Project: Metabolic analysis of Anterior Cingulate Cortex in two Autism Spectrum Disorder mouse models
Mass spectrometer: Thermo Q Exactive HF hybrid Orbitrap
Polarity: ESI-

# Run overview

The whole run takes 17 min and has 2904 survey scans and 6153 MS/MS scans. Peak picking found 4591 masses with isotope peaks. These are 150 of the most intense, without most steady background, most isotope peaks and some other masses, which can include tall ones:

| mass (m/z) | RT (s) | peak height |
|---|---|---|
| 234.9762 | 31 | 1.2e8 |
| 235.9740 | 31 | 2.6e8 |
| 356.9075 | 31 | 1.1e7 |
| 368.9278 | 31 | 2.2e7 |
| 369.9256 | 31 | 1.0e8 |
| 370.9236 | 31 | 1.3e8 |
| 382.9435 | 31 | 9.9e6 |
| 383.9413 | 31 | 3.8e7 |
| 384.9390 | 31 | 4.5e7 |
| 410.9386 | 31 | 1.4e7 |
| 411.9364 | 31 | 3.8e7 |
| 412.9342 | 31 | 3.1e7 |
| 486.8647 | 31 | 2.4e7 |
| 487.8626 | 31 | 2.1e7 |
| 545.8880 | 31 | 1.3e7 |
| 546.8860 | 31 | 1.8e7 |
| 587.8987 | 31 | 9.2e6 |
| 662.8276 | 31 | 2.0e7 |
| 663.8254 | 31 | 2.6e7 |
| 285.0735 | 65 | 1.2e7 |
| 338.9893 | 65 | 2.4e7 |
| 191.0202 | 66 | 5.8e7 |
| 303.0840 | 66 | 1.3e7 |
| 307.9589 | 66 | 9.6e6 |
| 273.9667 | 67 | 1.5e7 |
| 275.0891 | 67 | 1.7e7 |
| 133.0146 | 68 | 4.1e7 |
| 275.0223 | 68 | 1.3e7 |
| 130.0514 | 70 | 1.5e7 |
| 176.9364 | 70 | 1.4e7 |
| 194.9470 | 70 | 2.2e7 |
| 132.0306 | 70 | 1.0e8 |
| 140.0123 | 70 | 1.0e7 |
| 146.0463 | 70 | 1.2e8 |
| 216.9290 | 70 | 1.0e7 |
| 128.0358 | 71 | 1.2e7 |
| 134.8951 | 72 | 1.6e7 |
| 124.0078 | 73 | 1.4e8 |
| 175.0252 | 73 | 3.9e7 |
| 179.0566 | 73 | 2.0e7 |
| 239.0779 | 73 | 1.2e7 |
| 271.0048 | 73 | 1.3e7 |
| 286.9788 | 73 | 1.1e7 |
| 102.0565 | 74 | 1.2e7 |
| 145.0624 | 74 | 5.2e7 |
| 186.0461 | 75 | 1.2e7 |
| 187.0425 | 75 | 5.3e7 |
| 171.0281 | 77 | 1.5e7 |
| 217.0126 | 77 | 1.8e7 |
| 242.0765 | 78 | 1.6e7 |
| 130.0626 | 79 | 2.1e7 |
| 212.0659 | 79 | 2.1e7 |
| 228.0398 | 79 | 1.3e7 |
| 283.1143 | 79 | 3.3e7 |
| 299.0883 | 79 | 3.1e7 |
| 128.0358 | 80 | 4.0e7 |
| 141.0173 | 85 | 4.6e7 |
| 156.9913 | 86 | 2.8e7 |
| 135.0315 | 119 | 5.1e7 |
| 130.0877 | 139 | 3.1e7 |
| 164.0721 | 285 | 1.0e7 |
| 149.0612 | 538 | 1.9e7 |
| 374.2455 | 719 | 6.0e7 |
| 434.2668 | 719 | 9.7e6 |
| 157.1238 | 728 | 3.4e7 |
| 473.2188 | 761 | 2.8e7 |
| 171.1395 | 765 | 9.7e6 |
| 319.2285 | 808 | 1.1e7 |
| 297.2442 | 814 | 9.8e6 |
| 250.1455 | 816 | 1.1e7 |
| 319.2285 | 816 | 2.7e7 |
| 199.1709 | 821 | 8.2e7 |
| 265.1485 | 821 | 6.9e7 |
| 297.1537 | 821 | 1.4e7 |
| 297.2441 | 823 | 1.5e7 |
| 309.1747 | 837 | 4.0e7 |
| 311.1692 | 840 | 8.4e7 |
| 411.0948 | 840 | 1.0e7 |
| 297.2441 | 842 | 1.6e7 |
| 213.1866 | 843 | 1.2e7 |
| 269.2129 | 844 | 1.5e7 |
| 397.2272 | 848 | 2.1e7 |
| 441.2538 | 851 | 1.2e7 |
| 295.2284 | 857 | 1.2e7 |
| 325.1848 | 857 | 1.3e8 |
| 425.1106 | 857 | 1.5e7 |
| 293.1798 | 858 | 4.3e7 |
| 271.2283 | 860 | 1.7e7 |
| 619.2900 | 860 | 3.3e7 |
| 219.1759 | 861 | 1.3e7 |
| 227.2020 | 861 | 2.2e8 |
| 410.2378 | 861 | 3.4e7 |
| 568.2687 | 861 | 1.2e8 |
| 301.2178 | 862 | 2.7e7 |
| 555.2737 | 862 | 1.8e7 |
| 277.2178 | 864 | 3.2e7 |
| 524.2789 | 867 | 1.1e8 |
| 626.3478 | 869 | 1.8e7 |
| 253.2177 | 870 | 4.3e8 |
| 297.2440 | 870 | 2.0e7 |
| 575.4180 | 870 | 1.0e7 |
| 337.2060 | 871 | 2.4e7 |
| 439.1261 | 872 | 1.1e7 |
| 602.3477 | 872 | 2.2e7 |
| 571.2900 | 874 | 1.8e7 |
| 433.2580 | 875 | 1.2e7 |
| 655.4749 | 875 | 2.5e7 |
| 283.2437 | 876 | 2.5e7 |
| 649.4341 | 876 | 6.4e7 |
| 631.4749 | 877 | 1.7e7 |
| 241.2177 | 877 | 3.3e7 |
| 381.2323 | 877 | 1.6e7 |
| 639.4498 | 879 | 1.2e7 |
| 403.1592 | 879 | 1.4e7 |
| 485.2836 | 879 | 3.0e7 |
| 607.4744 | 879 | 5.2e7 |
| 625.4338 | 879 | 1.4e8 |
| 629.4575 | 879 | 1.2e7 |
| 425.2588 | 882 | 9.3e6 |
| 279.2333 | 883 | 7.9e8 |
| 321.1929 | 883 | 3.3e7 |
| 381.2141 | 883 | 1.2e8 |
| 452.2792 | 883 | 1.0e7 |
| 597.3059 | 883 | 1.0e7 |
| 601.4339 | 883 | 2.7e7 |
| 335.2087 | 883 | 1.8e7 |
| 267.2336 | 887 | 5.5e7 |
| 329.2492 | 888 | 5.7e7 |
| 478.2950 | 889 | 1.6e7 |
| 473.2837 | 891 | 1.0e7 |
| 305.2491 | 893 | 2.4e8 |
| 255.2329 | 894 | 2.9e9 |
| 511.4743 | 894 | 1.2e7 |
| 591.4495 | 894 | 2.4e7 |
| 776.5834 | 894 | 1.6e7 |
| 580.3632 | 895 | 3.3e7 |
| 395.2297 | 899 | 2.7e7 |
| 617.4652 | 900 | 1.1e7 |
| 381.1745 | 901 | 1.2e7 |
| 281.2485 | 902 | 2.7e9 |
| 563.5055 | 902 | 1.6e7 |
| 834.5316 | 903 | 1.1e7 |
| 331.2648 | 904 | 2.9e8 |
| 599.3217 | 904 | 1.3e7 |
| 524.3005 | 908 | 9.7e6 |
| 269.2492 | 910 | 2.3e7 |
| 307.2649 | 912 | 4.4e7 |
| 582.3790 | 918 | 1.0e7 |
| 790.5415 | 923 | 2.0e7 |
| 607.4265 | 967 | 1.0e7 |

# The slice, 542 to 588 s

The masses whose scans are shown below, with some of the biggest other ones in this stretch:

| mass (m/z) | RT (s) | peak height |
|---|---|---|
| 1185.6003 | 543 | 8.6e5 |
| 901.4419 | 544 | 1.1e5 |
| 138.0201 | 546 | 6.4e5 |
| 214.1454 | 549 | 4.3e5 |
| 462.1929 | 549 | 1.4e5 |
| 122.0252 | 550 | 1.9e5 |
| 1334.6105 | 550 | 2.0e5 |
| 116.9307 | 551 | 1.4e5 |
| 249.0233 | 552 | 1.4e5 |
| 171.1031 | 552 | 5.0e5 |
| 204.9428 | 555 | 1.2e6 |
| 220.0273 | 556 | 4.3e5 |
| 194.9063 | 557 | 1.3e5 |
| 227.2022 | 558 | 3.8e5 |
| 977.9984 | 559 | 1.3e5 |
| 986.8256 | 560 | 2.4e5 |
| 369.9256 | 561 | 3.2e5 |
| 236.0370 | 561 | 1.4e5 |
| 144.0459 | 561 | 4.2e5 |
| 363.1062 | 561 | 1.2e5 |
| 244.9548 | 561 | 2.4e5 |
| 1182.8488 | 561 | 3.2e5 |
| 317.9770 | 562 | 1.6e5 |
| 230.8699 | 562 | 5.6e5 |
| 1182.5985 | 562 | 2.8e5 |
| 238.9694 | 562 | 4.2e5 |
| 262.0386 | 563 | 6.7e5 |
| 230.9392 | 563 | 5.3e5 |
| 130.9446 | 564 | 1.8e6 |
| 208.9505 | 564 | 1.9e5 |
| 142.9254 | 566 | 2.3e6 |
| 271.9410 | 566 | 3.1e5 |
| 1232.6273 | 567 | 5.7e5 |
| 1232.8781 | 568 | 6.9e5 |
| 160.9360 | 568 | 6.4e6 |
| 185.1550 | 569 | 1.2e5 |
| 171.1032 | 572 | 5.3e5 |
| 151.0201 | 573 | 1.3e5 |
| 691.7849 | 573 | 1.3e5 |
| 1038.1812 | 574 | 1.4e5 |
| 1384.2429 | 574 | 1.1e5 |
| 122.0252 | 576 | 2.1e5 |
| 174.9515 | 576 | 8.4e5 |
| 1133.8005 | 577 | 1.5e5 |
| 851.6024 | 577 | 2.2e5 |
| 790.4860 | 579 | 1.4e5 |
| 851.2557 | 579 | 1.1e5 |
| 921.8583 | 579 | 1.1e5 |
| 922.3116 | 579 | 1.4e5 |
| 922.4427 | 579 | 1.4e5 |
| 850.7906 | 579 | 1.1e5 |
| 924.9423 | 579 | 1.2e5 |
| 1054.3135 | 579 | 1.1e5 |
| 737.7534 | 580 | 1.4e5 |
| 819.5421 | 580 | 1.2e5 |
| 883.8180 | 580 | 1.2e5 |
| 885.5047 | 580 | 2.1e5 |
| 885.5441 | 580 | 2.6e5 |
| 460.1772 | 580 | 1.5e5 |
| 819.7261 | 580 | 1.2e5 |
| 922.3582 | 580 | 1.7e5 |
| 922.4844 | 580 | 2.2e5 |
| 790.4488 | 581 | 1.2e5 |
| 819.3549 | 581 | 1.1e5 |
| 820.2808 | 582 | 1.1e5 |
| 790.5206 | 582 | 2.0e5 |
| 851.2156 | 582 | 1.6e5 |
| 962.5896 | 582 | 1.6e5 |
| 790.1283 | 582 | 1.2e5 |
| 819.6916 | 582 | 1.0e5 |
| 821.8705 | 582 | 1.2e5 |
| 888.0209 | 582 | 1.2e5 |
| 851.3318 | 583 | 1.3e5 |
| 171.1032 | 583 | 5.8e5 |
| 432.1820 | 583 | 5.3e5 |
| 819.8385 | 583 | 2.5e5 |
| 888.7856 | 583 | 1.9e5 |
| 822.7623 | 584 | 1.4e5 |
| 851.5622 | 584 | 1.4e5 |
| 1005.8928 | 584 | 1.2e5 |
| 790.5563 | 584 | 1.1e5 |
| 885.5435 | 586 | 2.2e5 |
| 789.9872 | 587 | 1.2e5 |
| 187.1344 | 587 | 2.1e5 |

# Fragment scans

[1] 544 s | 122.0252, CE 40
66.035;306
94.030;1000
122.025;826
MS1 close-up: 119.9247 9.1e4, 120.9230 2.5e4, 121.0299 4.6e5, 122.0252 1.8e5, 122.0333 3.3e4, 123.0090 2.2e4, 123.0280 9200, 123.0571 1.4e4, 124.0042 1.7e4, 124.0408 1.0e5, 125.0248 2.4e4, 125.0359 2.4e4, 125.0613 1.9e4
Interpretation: Ion C6H4NO2-, likely [M-H]- of C6H5NO2; structure open. Estimated probability 0.99.
Fragment ions: 66.035: C4H4N- | 94.030: C5H4NO- | 122.025: C6H4NO2- (precursor)
Possible structures for C6H5NO2 [M-H]- (probability): 1H-pyrrole-2,5-dicarbaldehyde, O=Cc1ccc(C=O)[nH]1, p=0.08 | 1H-pyrrole-2,4-dicarbaldehyde, O=Cc1c[nH]c(C=O)c1, p=0.05 | none of these, p=0.87

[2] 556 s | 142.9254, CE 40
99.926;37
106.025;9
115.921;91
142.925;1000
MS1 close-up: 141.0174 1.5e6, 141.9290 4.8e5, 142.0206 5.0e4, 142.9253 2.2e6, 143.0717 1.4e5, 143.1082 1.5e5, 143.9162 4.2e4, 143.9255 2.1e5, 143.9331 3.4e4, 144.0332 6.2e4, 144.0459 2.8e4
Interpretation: Tentative composition C3BrN2-. This scan alone may not settle the call.

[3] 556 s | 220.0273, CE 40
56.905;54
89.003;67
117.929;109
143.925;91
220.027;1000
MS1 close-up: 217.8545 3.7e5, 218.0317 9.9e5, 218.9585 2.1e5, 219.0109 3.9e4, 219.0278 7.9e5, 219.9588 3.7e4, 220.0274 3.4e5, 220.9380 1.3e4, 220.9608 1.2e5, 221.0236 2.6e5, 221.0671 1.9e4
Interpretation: Likely inorganic or metal-containing ion. Estimated probability 0.65.

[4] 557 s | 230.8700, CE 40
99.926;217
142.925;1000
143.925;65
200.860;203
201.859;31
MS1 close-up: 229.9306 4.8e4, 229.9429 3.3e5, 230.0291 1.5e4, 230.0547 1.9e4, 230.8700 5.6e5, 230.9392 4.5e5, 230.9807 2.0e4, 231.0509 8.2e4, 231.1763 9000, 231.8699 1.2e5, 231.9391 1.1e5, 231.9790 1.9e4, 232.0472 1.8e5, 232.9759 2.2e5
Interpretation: Likely inorganic or metal-containing ion. Estimated probability 0.80.

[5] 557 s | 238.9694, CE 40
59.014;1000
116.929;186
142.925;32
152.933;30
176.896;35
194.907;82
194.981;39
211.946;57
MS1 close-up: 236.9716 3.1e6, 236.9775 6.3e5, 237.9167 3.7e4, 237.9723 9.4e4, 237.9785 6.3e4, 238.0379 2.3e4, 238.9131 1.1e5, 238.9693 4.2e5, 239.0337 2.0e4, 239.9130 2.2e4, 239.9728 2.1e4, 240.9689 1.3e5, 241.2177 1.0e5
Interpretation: Formula candidates: C6H7O6S2-, score 0.46.

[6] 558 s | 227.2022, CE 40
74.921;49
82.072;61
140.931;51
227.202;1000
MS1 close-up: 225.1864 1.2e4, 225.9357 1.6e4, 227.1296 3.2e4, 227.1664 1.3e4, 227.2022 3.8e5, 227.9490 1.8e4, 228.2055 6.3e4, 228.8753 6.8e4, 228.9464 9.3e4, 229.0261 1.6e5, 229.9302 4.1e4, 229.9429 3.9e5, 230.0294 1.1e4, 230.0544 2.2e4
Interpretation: Ion formula C14H27O2-; adduct and structure open.

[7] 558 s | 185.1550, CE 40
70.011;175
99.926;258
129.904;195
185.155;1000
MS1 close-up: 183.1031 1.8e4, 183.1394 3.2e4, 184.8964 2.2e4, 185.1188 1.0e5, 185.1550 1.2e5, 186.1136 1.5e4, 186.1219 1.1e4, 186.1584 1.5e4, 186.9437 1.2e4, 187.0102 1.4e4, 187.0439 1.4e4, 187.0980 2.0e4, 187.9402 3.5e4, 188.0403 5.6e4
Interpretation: Tentative composition C11H21O2-. The spectrum may be mixed.

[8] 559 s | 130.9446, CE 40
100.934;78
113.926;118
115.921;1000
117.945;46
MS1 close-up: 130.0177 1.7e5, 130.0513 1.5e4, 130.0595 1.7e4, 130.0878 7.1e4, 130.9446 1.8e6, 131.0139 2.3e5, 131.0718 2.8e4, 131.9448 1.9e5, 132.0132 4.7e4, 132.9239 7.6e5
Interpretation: Likely inorganic or metal-containing ion. Estimated probability 0.80.

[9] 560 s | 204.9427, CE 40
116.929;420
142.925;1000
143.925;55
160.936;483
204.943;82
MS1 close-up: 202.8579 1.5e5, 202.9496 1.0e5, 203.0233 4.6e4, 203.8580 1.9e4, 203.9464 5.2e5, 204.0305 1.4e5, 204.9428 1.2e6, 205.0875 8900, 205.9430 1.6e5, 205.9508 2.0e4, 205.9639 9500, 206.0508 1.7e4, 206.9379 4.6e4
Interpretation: Likely inorganic or metal-containing ion. Estimated probability 0.80.

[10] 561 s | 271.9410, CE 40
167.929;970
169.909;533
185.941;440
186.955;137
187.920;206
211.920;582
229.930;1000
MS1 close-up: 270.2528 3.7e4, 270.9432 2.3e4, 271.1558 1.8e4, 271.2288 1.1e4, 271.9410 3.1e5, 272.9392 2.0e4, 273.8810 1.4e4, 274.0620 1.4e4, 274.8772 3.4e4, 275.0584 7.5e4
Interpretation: Likely inorganic or metal-containing ion. Estimated probability 0.80.

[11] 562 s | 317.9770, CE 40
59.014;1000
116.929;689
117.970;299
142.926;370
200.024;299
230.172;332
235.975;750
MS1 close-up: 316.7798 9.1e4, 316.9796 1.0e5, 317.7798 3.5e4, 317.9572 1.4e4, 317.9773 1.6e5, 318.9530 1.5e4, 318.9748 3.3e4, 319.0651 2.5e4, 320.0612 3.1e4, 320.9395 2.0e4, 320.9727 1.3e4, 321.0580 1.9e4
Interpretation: Likely inorganic or metal-containing ion. Estimated probability 0.80.

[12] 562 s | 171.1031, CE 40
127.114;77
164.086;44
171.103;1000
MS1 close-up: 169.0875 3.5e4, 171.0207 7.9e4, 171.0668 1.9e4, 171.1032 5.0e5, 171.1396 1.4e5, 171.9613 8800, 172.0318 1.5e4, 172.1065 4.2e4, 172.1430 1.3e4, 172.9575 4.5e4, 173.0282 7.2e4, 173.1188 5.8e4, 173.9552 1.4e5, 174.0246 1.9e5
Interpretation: Ion formula C9H15O3-; adduct and structure open. This scan alone may not settle the call. Estimated probability 0.92.
Fragment ions: 127.114: C8H15O- | 171.103: C9H15O3- (precursor)

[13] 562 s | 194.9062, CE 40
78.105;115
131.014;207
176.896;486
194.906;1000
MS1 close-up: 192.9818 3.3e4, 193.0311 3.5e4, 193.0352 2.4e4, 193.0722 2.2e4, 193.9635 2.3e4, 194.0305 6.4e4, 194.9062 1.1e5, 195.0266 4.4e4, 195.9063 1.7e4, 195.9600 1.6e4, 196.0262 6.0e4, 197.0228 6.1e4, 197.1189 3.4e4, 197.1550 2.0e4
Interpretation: Likely inorganic or metal-containing ion. This scan alone may not settle the call. Estimated probability 0.78.

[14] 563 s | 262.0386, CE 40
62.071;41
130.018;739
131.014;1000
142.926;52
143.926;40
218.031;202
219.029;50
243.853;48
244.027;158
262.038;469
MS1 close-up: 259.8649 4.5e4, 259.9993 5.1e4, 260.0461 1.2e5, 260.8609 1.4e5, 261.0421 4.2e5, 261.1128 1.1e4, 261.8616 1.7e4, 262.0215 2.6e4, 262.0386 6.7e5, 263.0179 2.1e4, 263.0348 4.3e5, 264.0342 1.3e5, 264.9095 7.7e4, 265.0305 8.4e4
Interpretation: Likely metal adduct ion. Estimated probability 0.60.

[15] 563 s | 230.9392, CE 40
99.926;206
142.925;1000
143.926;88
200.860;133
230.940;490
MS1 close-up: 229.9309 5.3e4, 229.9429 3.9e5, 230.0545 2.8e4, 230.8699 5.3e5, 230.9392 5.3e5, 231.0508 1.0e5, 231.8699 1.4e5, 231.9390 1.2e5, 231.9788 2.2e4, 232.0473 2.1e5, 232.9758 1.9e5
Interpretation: Likely inorganic or metal-containing ion. Estimated probability 0.80. The spectrum may be mixed.

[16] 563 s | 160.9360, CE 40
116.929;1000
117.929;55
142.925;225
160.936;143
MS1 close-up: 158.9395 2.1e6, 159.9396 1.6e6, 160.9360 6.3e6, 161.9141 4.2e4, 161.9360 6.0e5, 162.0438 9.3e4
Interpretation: Likely inorganic or metal-containing ion. Estimated probability 0.80.

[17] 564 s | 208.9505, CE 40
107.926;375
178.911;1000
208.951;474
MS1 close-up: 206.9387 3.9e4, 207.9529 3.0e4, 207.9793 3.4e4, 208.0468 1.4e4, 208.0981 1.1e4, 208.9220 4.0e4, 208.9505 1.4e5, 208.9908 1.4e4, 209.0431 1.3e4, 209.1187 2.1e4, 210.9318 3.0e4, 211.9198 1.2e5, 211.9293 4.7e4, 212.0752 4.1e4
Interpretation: Likely inorganic or metal-containing ion. This scan alone may not settle the call. Estimated probability 0.78.

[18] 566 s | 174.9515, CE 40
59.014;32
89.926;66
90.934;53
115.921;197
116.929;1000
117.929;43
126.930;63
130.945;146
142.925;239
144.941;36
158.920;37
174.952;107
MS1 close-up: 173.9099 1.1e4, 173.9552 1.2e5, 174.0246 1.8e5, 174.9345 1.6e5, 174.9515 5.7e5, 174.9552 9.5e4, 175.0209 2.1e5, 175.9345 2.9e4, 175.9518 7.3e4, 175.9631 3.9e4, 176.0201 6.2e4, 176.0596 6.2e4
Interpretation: Likely inorganic or metal-containing ion. Estimated probability 0.80.

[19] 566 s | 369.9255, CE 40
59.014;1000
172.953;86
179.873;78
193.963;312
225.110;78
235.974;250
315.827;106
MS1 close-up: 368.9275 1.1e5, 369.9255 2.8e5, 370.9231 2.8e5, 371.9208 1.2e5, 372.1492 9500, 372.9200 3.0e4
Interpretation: Likely inorganic or metal-containing ion. Estimated probability 0.80.

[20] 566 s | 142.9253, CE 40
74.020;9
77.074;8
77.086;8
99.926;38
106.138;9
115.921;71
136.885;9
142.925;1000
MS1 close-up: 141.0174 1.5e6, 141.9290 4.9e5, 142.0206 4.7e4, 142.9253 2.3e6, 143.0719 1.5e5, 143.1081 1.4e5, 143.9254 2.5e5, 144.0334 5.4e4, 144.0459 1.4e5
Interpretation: Likely inorganic or metal-containing ion. Estimated probability 0.65.

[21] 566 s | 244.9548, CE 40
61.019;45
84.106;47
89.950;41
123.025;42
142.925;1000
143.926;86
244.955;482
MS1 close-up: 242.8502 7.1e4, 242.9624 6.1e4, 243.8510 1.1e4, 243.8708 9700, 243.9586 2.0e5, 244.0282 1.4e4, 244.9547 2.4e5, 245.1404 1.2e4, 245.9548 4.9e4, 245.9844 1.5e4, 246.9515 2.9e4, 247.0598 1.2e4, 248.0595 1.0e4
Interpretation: Likely inorganic or metal-containing ion. Estimated probability 0.65.

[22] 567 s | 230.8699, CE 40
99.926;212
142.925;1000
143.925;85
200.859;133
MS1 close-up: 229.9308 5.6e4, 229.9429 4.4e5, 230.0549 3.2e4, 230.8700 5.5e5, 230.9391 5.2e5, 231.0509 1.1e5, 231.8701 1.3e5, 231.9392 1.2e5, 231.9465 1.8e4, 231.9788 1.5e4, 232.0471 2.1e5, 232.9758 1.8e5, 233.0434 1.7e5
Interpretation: Likely inorganic or metal-containing ion. Estimated probability 0.80. The spectrum may be mixed.

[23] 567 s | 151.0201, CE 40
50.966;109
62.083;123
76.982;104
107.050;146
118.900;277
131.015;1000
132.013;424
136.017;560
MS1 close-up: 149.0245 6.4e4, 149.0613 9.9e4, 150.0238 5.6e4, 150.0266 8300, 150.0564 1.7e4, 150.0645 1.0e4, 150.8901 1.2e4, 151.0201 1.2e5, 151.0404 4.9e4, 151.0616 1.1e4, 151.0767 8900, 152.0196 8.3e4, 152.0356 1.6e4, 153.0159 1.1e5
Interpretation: Precursor loses HF to 131.015.

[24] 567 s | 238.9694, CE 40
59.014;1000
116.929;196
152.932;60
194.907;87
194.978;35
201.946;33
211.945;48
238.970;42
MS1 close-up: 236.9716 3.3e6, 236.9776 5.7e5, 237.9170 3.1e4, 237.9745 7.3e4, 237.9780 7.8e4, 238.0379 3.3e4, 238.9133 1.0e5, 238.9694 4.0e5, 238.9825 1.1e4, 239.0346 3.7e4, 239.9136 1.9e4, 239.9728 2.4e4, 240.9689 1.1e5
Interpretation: Formula candidates: C6H7O6S2-, score 0.30.

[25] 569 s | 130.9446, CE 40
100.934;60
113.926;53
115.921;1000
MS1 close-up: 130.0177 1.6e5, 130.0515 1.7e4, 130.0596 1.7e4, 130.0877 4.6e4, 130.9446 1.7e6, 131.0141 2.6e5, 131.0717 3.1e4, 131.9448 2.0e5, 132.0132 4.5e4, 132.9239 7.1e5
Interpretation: Likely inorganic or metal-containing ion. Estimated probability 0.80.

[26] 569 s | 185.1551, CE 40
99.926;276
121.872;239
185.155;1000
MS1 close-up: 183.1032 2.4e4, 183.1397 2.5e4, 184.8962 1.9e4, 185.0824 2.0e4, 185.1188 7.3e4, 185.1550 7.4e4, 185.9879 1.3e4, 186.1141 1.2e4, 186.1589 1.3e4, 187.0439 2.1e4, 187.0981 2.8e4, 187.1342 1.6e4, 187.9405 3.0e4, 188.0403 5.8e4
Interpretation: Tentative composition C11H21O2-. This scan alone may not settle the call. The spectrum may be mixed.

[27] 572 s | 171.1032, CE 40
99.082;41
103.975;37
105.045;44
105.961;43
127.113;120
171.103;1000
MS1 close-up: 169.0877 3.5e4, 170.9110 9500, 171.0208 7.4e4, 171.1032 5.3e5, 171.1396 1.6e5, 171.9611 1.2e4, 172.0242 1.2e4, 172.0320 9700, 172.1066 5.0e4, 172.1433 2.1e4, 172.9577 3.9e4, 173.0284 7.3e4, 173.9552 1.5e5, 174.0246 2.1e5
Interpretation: Ion formula C9H15O3-; adduct and structure open. Estimated probability 0.98.
Fragment ions: 99.082: C6H11O- | 127.113: C8H15O- | 171.103: C9H15O3- (precursor)

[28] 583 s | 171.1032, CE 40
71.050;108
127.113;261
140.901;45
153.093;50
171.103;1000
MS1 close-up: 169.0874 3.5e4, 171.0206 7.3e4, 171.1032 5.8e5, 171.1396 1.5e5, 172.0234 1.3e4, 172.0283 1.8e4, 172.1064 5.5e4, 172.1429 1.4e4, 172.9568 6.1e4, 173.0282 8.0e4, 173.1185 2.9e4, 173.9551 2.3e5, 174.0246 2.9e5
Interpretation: Ion formula C9H15O3-; adduct and structure open. Estimated probability 1.00. Likely class: Fatty Acyls.
Fragment ions: 71.050: C4H7O- | 127.113: C8H15O- | 153.093: C9H13O2- | 171.103: C9H15O3- (precursor)

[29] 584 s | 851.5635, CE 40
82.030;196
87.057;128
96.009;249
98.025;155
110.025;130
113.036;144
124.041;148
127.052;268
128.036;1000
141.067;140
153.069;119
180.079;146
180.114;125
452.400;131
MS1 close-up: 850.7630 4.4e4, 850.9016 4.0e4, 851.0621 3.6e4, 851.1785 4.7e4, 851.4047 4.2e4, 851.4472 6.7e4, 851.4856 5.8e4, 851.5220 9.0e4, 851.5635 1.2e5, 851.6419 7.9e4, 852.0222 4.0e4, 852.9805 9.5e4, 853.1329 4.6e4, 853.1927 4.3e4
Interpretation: Unknown. The spectrum may be mixed.

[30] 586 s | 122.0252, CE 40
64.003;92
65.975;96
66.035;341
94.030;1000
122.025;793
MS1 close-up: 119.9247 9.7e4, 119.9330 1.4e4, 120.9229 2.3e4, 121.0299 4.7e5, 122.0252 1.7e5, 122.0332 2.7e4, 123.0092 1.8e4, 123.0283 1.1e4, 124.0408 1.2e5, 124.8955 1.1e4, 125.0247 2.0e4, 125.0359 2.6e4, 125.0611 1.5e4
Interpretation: Ion C6H4NO2-, likely [M-H]- of C6H5NO2; structure open. Estimated probability 0.91.
Fragment ions: 66.035: C4H4N- | 94.030: C5H4NO- | 122.025: C6H4NO2- (precursor)
Possible structures for C6H5NO2 [M-H]- (probability): 3-Hydroxyisonicotinaldehyde, O=Cc1ccncc1O, p=0.08 | 4-oxo-1H-pyridine-2-carbaldehyde, O=Cc1cc(=O)cc[nH]1, p=0.05 | 1-ethenylpyrrole-2,3-dione, C=CN1C=CC(=O)C1=O, p=0.03 | none of these, p=0.84

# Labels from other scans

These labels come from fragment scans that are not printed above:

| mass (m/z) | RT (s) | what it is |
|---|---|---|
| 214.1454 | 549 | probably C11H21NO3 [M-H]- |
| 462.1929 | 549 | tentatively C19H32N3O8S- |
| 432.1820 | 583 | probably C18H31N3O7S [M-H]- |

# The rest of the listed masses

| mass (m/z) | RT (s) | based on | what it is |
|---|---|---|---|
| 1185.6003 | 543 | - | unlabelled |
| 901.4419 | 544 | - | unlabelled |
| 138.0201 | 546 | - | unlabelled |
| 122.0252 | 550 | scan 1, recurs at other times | probably C6H5NO2 [M-H]- (perhaps background, or a peak's tail) |
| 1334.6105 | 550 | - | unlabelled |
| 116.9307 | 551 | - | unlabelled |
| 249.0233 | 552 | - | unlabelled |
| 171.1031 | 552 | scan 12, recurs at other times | probably C9H15O3- (perhaps background, or a peak's tail) |
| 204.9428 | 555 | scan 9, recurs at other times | probably an inorganic or metal-containing ion (perhaps background, or a peak's tail) |
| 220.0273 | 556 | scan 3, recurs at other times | probably an inorganic or metal-containing ion (perhaps background, or a peak's tail) |
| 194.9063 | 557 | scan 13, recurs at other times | probably an inorganic or metal-containing ion (perhaps background, or a peak's tail) |
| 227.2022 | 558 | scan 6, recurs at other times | probably C14H27O2- (perhaps background, or a peak's tail) |
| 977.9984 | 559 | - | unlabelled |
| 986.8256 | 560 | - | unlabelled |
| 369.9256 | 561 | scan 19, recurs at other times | probably an inorganic or metal-containing ion (perhaps background, or a peak's tail) |
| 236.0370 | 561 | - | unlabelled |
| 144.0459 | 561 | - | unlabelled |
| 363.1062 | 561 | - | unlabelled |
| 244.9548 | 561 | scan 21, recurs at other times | probably an inorganic or metal-containing ion (perhaps background, or a peak's tail) |
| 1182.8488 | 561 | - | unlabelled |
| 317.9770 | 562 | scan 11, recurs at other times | probably an inorganic or metal-containing ion (perhaps background, or a peak's tail) |
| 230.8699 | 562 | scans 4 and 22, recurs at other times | probably an inorganic or metal-containing ion (perhaps background, or a peak's tail) |
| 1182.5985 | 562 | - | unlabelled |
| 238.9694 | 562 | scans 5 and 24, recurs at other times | unlabelled (perhaps background, or a peak's tail) |
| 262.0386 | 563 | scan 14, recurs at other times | probably a metal adduct ion (perhaps background, or a peak's tail) |
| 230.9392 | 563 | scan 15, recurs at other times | probably an inorganic or metal-containing ion (perhaps background, or a peak's tail) |
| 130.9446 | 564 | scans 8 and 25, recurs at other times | probably an inorganic or metal-containing ion (perhaps background, or a peak's tail) |
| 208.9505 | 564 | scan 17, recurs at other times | probably an inorganic or metal-containing ion (perhaps background, or a peak's tail) |
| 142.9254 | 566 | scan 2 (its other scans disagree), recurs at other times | tentatively C3BrN2- (perhaps background, or a peak's tail) |
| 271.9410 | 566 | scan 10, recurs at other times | probably an inorganic or metal-containing ion (perhaps background, or a peak's tail) |
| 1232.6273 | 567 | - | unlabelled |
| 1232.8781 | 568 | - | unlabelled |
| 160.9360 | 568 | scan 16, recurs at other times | probably an inorganic or metal-containing ion (perhaps background, or a peak's tail) |
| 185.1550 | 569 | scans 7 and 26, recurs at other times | tentatively C11H21O2- (the spectrum may be mixed) (perhaps background, or a peak's tail) |
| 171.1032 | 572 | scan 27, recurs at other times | C9H15O3- (perhaps background, or a peak's tail) |
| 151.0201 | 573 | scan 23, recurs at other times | unlabelled (perhaps background, or a peak's tail) |
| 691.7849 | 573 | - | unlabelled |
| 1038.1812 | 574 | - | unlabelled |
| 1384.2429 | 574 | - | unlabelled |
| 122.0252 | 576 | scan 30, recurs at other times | probably C6H5NO2 [M-H]- (perhaps background, or a peak's tail) |
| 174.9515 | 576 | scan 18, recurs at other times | probably an inorganic or metal-containing ion (perhaps background, or a peak's tail) |
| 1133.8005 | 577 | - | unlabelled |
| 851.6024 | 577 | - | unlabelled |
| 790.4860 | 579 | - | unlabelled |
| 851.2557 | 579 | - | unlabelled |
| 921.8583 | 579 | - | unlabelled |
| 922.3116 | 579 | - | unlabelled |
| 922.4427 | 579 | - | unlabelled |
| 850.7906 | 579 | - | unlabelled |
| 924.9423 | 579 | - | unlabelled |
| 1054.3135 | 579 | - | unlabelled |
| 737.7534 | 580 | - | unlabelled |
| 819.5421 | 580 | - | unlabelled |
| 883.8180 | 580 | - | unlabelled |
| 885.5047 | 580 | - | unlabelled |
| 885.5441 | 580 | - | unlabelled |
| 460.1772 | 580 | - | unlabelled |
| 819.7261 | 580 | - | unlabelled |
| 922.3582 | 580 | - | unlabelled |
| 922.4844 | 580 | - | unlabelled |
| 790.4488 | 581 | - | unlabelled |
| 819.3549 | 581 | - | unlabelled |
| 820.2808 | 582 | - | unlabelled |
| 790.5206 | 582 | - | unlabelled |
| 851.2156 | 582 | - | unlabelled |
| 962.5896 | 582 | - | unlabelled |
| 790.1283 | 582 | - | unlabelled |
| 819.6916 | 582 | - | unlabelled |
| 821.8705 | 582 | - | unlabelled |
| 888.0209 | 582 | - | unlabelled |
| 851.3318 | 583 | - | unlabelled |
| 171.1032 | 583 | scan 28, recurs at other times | C9H15O3- (perhaps background, or a peak's tail) |
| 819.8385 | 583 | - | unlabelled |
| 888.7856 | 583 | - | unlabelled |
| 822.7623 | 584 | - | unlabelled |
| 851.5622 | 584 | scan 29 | unlabelled |
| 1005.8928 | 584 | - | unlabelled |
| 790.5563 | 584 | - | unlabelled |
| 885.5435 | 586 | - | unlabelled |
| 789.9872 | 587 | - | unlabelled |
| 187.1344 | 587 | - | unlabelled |